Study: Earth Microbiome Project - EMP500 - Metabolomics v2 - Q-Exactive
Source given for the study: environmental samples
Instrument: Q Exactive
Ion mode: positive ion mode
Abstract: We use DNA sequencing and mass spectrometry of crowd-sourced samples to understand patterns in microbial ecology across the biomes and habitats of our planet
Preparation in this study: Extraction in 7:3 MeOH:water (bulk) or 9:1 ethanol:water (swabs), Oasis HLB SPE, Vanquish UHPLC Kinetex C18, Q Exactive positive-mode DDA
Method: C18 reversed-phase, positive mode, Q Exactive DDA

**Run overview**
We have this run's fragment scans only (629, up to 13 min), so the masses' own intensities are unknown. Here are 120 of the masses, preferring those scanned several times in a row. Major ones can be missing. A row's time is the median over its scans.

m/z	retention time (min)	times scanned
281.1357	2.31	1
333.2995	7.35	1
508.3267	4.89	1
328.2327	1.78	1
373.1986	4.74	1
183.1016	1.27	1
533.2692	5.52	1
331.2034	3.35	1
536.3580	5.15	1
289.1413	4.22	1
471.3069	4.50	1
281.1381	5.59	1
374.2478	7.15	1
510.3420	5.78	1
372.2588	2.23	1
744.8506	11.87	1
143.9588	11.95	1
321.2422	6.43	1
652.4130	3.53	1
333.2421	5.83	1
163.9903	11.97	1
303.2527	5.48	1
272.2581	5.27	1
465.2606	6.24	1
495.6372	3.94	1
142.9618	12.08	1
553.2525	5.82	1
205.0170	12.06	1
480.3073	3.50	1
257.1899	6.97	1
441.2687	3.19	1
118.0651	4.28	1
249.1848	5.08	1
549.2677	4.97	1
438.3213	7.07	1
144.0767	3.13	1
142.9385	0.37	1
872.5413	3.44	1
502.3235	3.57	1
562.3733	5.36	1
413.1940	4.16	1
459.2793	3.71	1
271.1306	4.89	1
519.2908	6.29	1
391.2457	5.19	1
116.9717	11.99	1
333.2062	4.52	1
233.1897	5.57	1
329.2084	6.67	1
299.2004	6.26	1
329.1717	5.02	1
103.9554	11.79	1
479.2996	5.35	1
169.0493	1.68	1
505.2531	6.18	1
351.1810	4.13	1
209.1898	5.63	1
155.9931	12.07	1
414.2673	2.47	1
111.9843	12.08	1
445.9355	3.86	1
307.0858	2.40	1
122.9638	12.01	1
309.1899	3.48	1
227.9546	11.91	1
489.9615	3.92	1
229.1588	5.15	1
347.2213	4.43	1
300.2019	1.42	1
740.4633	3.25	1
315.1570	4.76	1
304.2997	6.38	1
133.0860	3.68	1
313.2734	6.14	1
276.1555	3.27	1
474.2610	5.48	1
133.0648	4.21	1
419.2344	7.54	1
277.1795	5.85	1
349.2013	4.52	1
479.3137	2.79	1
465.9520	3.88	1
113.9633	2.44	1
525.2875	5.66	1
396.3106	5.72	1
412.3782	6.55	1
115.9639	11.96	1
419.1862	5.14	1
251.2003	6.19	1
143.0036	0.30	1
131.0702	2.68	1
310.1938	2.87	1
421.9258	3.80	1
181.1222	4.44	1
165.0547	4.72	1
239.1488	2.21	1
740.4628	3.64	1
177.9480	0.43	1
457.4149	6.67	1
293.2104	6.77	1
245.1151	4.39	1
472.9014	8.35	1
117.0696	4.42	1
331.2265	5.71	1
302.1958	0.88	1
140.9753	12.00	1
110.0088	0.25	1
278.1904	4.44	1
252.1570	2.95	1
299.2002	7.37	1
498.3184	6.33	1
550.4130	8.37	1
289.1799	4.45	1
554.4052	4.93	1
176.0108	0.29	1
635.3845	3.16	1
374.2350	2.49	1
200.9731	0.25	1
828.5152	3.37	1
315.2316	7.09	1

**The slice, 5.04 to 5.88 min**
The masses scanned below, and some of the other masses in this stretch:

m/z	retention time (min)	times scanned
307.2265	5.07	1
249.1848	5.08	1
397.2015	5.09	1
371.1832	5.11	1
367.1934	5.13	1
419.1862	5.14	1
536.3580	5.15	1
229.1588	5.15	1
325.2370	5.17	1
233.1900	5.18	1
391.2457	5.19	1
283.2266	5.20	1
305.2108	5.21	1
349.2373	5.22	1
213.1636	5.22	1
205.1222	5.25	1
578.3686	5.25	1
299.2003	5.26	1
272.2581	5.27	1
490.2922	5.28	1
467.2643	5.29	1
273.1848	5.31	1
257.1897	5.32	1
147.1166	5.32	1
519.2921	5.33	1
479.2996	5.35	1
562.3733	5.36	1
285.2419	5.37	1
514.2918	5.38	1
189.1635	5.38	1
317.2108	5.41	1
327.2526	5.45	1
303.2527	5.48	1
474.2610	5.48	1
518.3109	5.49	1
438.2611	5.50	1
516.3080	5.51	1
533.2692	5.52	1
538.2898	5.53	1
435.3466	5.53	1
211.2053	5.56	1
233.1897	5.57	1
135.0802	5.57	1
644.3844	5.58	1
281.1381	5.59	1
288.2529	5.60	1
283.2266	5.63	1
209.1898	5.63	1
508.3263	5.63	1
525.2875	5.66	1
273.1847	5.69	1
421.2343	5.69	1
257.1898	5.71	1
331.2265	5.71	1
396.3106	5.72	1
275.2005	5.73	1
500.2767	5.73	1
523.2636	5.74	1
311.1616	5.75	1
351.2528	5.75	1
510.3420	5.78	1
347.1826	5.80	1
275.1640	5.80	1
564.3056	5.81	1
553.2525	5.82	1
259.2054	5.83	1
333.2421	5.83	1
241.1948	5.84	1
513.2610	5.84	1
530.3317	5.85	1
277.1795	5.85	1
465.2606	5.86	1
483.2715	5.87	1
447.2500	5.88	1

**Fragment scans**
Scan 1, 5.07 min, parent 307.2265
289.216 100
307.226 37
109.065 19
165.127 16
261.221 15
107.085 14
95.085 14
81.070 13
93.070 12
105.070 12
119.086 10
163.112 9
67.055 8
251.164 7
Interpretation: Peaks explained: 289.216 C19H29O2+, 165.127 C11H17O+, 109.065 C7H9O+. Ion formula C19H31O3+; adduct and structure open.
Ranked candidates for C19H30O3 [M+H]+:
- 0.17 9-(3-methyl-5-pentylfuran-2-yl)non-8-enoic acid, CCCCCc1cc(C)c(C=CCCCCCCC(=O)O)o1
- 0.83 something else

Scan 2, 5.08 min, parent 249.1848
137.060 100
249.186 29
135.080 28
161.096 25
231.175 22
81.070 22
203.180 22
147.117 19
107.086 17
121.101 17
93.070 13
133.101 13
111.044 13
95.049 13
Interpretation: Assigned ions: 137.060 C8H9O2+, 135.080 C9H11O+. Ion formula C16H25O2+; adduct and structure open.

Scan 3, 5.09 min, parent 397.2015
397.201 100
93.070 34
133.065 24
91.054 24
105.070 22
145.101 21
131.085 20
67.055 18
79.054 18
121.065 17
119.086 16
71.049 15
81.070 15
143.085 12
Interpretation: Candidate ion formulas, none certain: C24H29O5+, score 0.75; C25H25N4O+, score 0.12. If C24H29O5+: fragments: 145.101 C11H13+, 133.065 C9H9O+, 131.085 C10H11+, 105.070 C8H9+, 93.070 C7H9+, 91.054 C7H7+.

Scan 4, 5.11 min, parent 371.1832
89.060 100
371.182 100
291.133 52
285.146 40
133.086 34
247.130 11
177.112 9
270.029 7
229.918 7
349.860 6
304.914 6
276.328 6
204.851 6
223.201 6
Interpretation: Best ion formula, uncertain: C20H28NaO5+. This scan alone may not settle the call.

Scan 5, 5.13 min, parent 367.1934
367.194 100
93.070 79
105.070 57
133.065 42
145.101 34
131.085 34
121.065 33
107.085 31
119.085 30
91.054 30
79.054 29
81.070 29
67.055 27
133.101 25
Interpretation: Low-mass fragments fit 145.101 C11H13+, 131.085 C10H11+, 121.065 C8H9O+, 105.070 C8H9+, 93.070 C7H9+. Candidate ion formulas, none certain: C23H28ClN2+, score 0.30.

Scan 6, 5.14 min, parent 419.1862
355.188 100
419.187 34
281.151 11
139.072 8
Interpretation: Candidate ion formulas, none certain: C21H32NaO5S+, score 0.12.

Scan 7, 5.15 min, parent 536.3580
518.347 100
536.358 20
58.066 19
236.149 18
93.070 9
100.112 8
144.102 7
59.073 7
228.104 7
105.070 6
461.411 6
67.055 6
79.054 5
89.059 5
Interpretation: Fragments: 518.347 C30H48NO6+, 236.149 C10H22NO5+, 144.102 C7H14NO2+, 100.112 C6H14N+, 93.070 C7H9+, 58.066 C3H8N+. Likely formula C30H49NO7 ([M+H]+, ion C30H50NO7+).

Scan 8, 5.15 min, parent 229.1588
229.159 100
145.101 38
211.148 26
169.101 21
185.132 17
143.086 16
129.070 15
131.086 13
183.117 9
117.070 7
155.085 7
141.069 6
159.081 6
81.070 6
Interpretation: Peaks explained: 211.148 C16H19+, 169.101 C13H13+, 145.101 C11H13+. Ion formula C16H21O+; adduct and structure open.

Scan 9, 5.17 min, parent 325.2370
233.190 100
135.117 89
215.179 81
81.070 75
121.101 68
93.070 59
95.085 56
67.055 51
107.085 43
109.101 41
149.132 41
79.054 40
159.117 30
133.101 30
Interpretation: Assigned product ions: 233.190 C16H25O+, 215.179 C16H23+, 135.117 C10H15+, 121.101 C9H13+, 93.070 C7H9+, 81.070 C6H9+. Probably MG 16:3, C19H32O4, as [M+H]+.

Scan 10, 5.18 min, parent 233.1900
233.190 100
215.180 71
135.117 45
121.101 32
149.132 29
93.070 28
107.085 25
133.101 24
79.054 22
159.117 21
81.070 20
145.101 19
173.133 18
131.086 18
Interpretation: Peaks explained: 215.180 C16H23+, 149.132 C11H17+, 135.117 C10H15+, 121.101 C9H13+. Ion formula C16H25O+; adduct and structure open.

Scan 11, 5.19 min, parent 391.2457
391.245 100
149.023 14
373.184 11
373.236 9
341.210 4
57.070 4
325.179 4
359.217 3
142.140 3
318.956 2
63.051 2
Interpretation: Mass differences fit H2O to 373.236. Fragment formulas: 149.023 C8H5O3+, 57.070 C4H9+. Likely formula C21H36O5 ([M+Na]+, ion C21H36NaO5+).

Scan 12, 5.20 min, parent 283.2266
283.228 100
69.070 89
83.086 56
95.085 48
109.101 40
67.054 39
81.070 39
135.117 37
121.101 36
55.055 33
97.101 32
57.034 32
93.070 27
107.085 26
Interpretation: Peaks explained: 109.101 C8H13+, 95.085 C7H11+, 83.086 C6H11+, 69.070 C5H9+. Likely formula C17H32O4 ([M+H-H2O]+, ion C17H31O3+). Likely class: Glycerolipids.

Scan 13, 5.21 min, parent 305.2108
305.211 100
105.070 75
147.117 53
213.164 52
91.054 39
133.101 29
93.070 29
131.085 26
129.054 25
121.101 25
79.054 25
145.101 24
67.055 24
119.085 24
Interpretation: Fragment formulas: 147.117 C11H15+, 105.070 C8H9+. Ion formula C19H29O3+; adduct and structure open.

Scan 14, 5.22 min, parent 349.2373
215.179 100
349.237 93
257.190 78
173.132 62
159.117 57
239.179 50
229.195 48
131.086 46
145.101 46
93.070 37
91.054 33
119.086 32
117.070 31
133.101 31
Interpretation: Fragments: 257.190 C18H25O+, 215.179 C16H23+, 173.132 C13H17+. Ion formula C21H33O4+; adduct and structure open.

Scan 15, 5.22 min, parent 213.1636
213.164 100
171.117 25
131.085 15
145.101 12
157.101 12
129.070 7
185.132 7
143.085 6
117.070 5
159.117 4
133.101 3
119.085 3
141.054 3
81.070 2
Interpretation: Assigned ions: 185.132 C14H17+, 171.117 C13H15+, 157.101 C12H13+, 145.101 C11H13+, 131.085 C10H11+, 129.070 C10H9+. Ion formula C16H21+; adduct and structure open.

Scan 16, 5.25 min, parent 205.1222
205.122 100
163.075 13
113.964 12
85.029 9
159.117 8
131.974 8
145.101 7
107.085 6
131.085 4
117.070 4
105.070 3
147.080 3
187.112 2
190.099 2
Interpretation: Fragment formulas: 163.075 C10H11O2+, 159.117 C12H15+, 85.029 C4H5O2+. Ion formula C13H17O2+; adduct and structure open.

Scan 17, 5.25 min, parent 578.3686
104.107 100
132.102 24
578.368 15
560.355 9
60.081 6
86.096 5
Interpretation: Assigned product ions: 132.102 C6H14NO2+, 104.107 C5H14NO+. Best ion formula, uncertain: C32H52NO8+.

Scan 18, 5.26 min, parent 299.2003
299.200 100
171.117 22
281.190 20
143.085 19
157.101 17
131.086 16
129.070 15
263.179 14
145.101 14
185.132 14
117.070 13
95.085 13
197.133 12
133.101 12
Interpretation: Fragments: 281.190 C20H25O+, 171.117 C13H15+, 143.085 C11H11+. Ion formula C20H27O2+; adduct and structure open.

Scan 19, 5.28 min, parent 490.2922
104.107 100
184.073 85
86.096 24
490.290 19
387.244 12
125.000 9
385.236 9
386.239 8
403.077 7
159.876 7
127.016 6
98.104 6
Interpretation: Assigned product ions: 184.073 C5H15NO4P+, 104.107 C5H14NO+. lysophosphatidylcholine; LPC 16:3; C24H44NO7P; [M+H]+.

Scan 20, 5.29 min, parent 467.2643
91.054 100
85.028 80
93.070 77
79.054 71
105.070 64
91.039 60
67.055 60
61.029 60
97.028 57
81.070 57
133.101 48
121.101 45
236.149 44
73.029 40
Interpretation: Assigned product ions: 105.070 C8H9+, 93.070 C7H9+, 91.054 C7H7+, 91.039 C3H7O3+, 85.028 C4H5O2+, 79.054 C6H7+. Tentatively the lipid MGMG 16:4 (C25H40O9, [M+H-H2O]+).

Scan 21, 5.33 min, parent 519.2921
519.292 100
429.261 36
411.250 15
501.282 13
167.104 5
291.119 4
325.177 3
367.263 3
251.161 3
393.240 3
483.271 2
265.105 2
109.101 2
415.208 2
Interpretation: Fragments: 501.282 C27H42NaO7+, 429.261 C24H38NaO5+, 411.250 C24H36NaO4+, 167.104 C8H16NaO2+. Likely formula C27H44O8 ([M+Na]+, ion C27H44NaO8+).

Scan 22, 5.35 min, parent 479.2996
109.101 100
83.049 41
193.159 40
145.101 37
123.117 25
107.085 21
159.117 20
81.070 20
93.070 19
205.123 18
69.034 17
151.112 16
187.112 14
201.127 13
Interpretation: Assigned product ions: 193.159 C13H21O+, 145.101 C11H13+, 123.117 C9H15+, 109.101 C8H13+, 107.085 C8H11+, 83.049 C5H7O+. Ion formula C27H43O7+; adduct and structure open.

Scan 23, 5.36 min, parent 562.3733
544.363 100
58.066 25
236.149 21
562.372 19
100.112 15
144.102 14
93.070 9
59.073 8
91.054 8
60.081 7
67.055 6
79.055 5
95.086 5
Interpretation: Assigned product ions: 544.363 C32H50NO6+, 58.066 C3H8N+. Ion formula C32H52NO7+; adduct and structure open.

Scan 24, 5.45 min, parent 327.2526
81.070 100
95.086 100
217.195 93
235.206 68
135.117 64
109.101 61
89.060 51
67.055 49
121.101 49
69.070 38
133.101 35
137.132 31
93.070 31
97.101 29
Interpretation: Fragments: 217.195 C16H25+, 95.086 C7H11+, 81.070 C6H9+. Tentatively the lipid MG 16:2 (C19H34O4, [M+H]+).

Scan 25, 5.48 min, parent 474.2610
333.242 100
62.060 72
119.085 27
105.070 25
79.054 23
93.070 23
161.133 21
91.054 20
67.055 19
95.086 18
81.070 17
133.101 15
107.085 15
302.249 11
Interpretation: Fragments: 333.242 C21H33O3+, 62.060 C2H8NO+. Level 3: LPE 18:4 | C23H40NO7P | [M+H]+.

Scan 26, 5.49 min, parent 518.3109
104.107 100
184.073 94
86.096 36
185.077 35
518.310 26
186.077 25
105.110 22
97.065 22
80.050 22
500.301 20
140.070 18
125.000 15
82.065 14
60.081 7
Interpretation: Mass differences fit H2O to 500.301. Low-mass fragments fit 140.070 C7H10NO2+, 104.107 C5H14NO+, 97.065 C6H9O+, 86.096 C5H12N+, 80.050 C5H6N+. Often a marker: 104.107 (choline); isomers are possible.

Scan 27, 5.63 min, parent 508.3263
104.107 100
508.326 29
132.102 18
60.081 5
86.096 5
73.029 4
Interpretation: Fragment formulas: 132.102 C6H14NO2+, 104.107 C5H14NO+, 86.096 C5H12N+, 60.081 C3H10N+. Ion formula C28H46NO7+; adduct and structure open.

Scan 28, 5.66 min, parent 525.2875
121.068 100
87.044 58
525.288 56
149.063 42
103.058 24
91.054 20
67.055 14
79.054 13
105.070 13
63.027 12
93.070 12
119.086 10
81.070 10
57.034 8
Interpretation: Best ion formula, uncertain: C22H46NaO12+. This ion alone may not settle the call.

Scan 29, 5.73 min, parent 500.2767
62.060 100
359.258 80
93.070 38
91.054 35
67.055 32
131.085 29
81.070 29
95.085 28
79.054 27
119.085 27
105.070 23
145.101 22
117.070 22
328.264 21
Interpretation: Fragments: 359.258 C23H35O3+, 62.060 C2H8NO+. Lipid: LPE 20:5 (C25H42NO7P, [M+H]+). The chain is known only by its carbons and double bonds.

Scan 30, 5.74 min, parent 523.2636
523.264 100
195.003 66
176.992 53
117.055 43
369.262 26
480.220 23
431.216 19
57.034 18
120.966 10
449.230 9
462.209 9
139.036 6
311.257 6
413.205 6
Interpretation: Assigned ions: 431.216 C19H37NaO7P+, 369.262 C19H38NaO5+, 195.003 C3H9NaO6P+, 176.992 C3H7NaO5P+, 117.055 C5H9O3+, 57.034 C3H5O+. Likely formula C22H45O10P ([M+Na]+, ion C22H45NaO10P+). Likely class: Glycerophospholipids.

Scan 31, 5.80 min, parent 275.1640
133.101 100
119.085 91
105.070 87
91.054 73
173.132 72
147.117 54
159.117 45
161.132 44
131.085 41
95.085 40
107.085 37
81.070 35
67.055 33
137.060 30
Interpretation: Best ion formula, uncertain: C17H23O3+. Possibly formed in the source.

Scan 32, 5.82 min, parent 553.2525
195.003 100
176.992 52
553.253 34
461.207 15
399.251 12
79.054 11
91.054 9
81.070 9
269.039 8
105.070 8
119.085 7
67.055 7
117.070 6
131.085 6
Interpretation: Peaks explained: 195.003 C3H9NaO6P+, 176.992 C3H7NaO5P+, 91.054 C7H7+, 79.054 C6H7+. Probably LPG 20:5, C26H43O9P, as [M+Na]+.

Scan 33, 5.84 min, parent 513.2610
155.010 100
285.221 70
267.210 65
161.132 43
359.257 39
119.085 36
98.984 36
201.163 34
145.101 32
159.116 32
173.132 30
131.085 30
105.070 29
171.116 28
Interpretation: Assigned product ions: 285.221 C20H29O+, 155.010 C3H8O5P+. Best ion formula, uncertain: C26H42O8P+.

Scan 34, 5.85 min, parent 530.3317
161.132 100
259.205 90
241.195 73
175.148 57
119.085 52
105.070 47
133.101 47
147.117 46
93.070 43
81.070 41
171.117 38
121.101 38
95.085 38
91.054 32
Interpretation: Assigned product ions: 259.205 C18H27O+, 241.195 C18H25+, 175.148 C13H19+, 161.132 C12H17+, 119.085 C9H11+, 105.070 C8H9+. Likely formula C27H44O9 ([M+NH4]+, ion C27H48NO9+).

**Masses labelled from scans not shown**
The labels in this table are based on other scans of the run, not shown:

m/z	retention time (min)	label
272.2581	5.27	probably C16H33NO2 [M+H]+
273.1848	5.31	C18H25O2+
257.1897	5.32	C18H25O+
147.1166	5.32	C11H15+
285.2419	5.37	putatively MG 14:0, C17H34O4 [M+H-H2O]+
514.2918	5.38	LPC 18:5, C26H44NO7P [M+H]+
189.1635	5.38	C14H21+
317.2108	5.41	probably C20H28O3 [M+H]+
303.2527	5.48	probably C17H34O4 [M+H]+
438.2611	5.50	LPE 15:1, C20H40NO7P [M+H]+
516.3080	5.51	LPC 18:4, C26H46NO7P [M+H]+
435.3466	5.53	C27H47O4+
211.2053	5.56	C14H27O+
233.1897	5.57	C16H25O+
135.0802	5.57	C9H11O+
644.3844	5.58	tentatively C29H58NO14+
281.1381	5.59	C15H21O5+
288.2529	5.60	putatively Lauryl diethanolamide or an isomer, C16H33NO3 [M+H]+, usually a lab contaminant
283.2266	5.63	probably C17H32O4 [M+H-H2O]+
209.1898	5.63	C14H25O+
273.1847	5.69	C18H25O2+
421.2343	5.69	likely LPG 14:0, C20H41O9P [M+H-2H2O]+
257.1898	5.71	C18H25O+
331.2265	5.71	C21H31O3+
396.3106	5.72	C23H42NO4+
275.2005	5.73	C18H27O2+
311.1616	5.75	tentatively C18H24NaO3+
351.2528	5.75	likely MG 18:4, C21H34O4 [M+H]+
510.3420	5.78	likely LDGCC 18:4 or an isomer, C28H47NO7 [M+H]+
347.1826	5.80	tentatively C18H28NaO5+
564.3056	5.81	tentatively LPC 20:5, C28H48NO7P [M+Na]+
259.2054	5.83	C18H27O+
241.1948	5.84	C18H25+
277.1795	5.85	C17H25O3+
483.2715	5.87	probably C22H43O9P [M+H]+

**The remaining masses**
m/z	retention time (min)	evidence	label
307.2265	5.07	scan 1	C19H31O3+
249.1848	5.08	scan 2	C16H25O2+
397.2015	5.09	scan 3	unknown
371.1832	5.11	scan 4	tentatively C20H28NaO5+
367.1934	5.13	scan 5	unknown
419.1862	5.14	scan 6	unknown
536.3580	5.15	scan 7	probably C30H49NO7 [M+H]+
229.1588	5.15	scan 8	C16H21O+
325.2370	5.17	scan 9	likely MG 16:3, C19H32O4 [M+H]+
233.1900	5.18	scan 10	C16H25O+
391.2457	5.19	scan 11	probably C21H36O5 [M+Na]+
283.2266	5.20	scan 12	probably C17H32O4 [M+H-H2O]+
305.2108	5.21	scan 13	C19H29O3+
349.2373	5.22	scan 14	C21H33O4+
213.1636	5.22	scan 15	C16H21+
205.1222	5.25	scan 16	C13H17O2+
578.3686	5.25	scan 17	tentatively C32H52NO8+
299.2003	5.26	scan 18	C20H27O2+
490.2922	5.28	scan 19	LPC 16:3, C24H44NO7P [M+H]+
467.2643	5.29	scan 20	tentatively MGMG 16:4, C25H40O9 [M+H-H2O]+
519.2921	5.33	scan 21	probably C27H44O8 [M+Na]+
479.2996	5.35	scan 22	C27H43O7+
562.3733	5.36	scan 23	C32H52NO7+
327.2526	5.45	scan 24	tentatively MG 16:2, C19H34O4 [M+H]+
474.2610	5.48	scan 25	LPE 18:4, C23H40NO7P [M+H]+
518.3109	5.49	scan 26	unknown
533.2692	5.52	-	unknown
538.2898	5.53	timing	probably [M+Na]+ of the molecule that gives 516.3080 (LPC 18:4)
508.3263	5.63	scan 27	C28H46NO7+
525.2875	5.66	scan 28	tentatively C22H46NaO12+
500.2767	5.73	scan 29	LPE 20:5, C25H42NO7P [M+H]+
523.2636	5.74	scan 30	probably C22H45O10P [M+Na]+
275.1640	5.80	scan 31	tentatively C17H23O3+
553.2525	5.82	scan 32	likely LPG 20:5, C26H43O9P [M+Na]+
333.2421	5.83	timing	probably [M+H-H2O]+ of the molecule that gives 351.2528 (likely MG 18:4)
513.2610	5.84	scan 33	tentatively C26H42O8P+
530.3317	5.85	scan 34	probably C27H44O9 [M+NH4]+
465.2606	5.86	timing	probably [M+H-H2O]+ of the molecule that gives 483.2715 (C22H43O9P)
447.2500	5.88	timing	probably [M+H-2H2O]+ of the molecule that gives 483.2715 (C22H43O9P)

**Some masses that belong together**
- At 5.51 min, 2 masses probably come from one molecule, LPC 18:4 (C26H46NO7P): 516.3080 [M+H]+ and 538.2898 [M+Na]+.
- At 5.75 min, 2 masses probably come from one molecule, likely MG 18:4 (C21H34O4): 351.2528 [M+H]+ and 333.2421 [M+H-H2O]+.
- At 5.87 min, 3 masses probably come from one molecule, C22H43O9P: 483.2715 [M+H]+, 465.2606 [M+H-H2O]+ and 447.2500 [M+H-2H2O]+.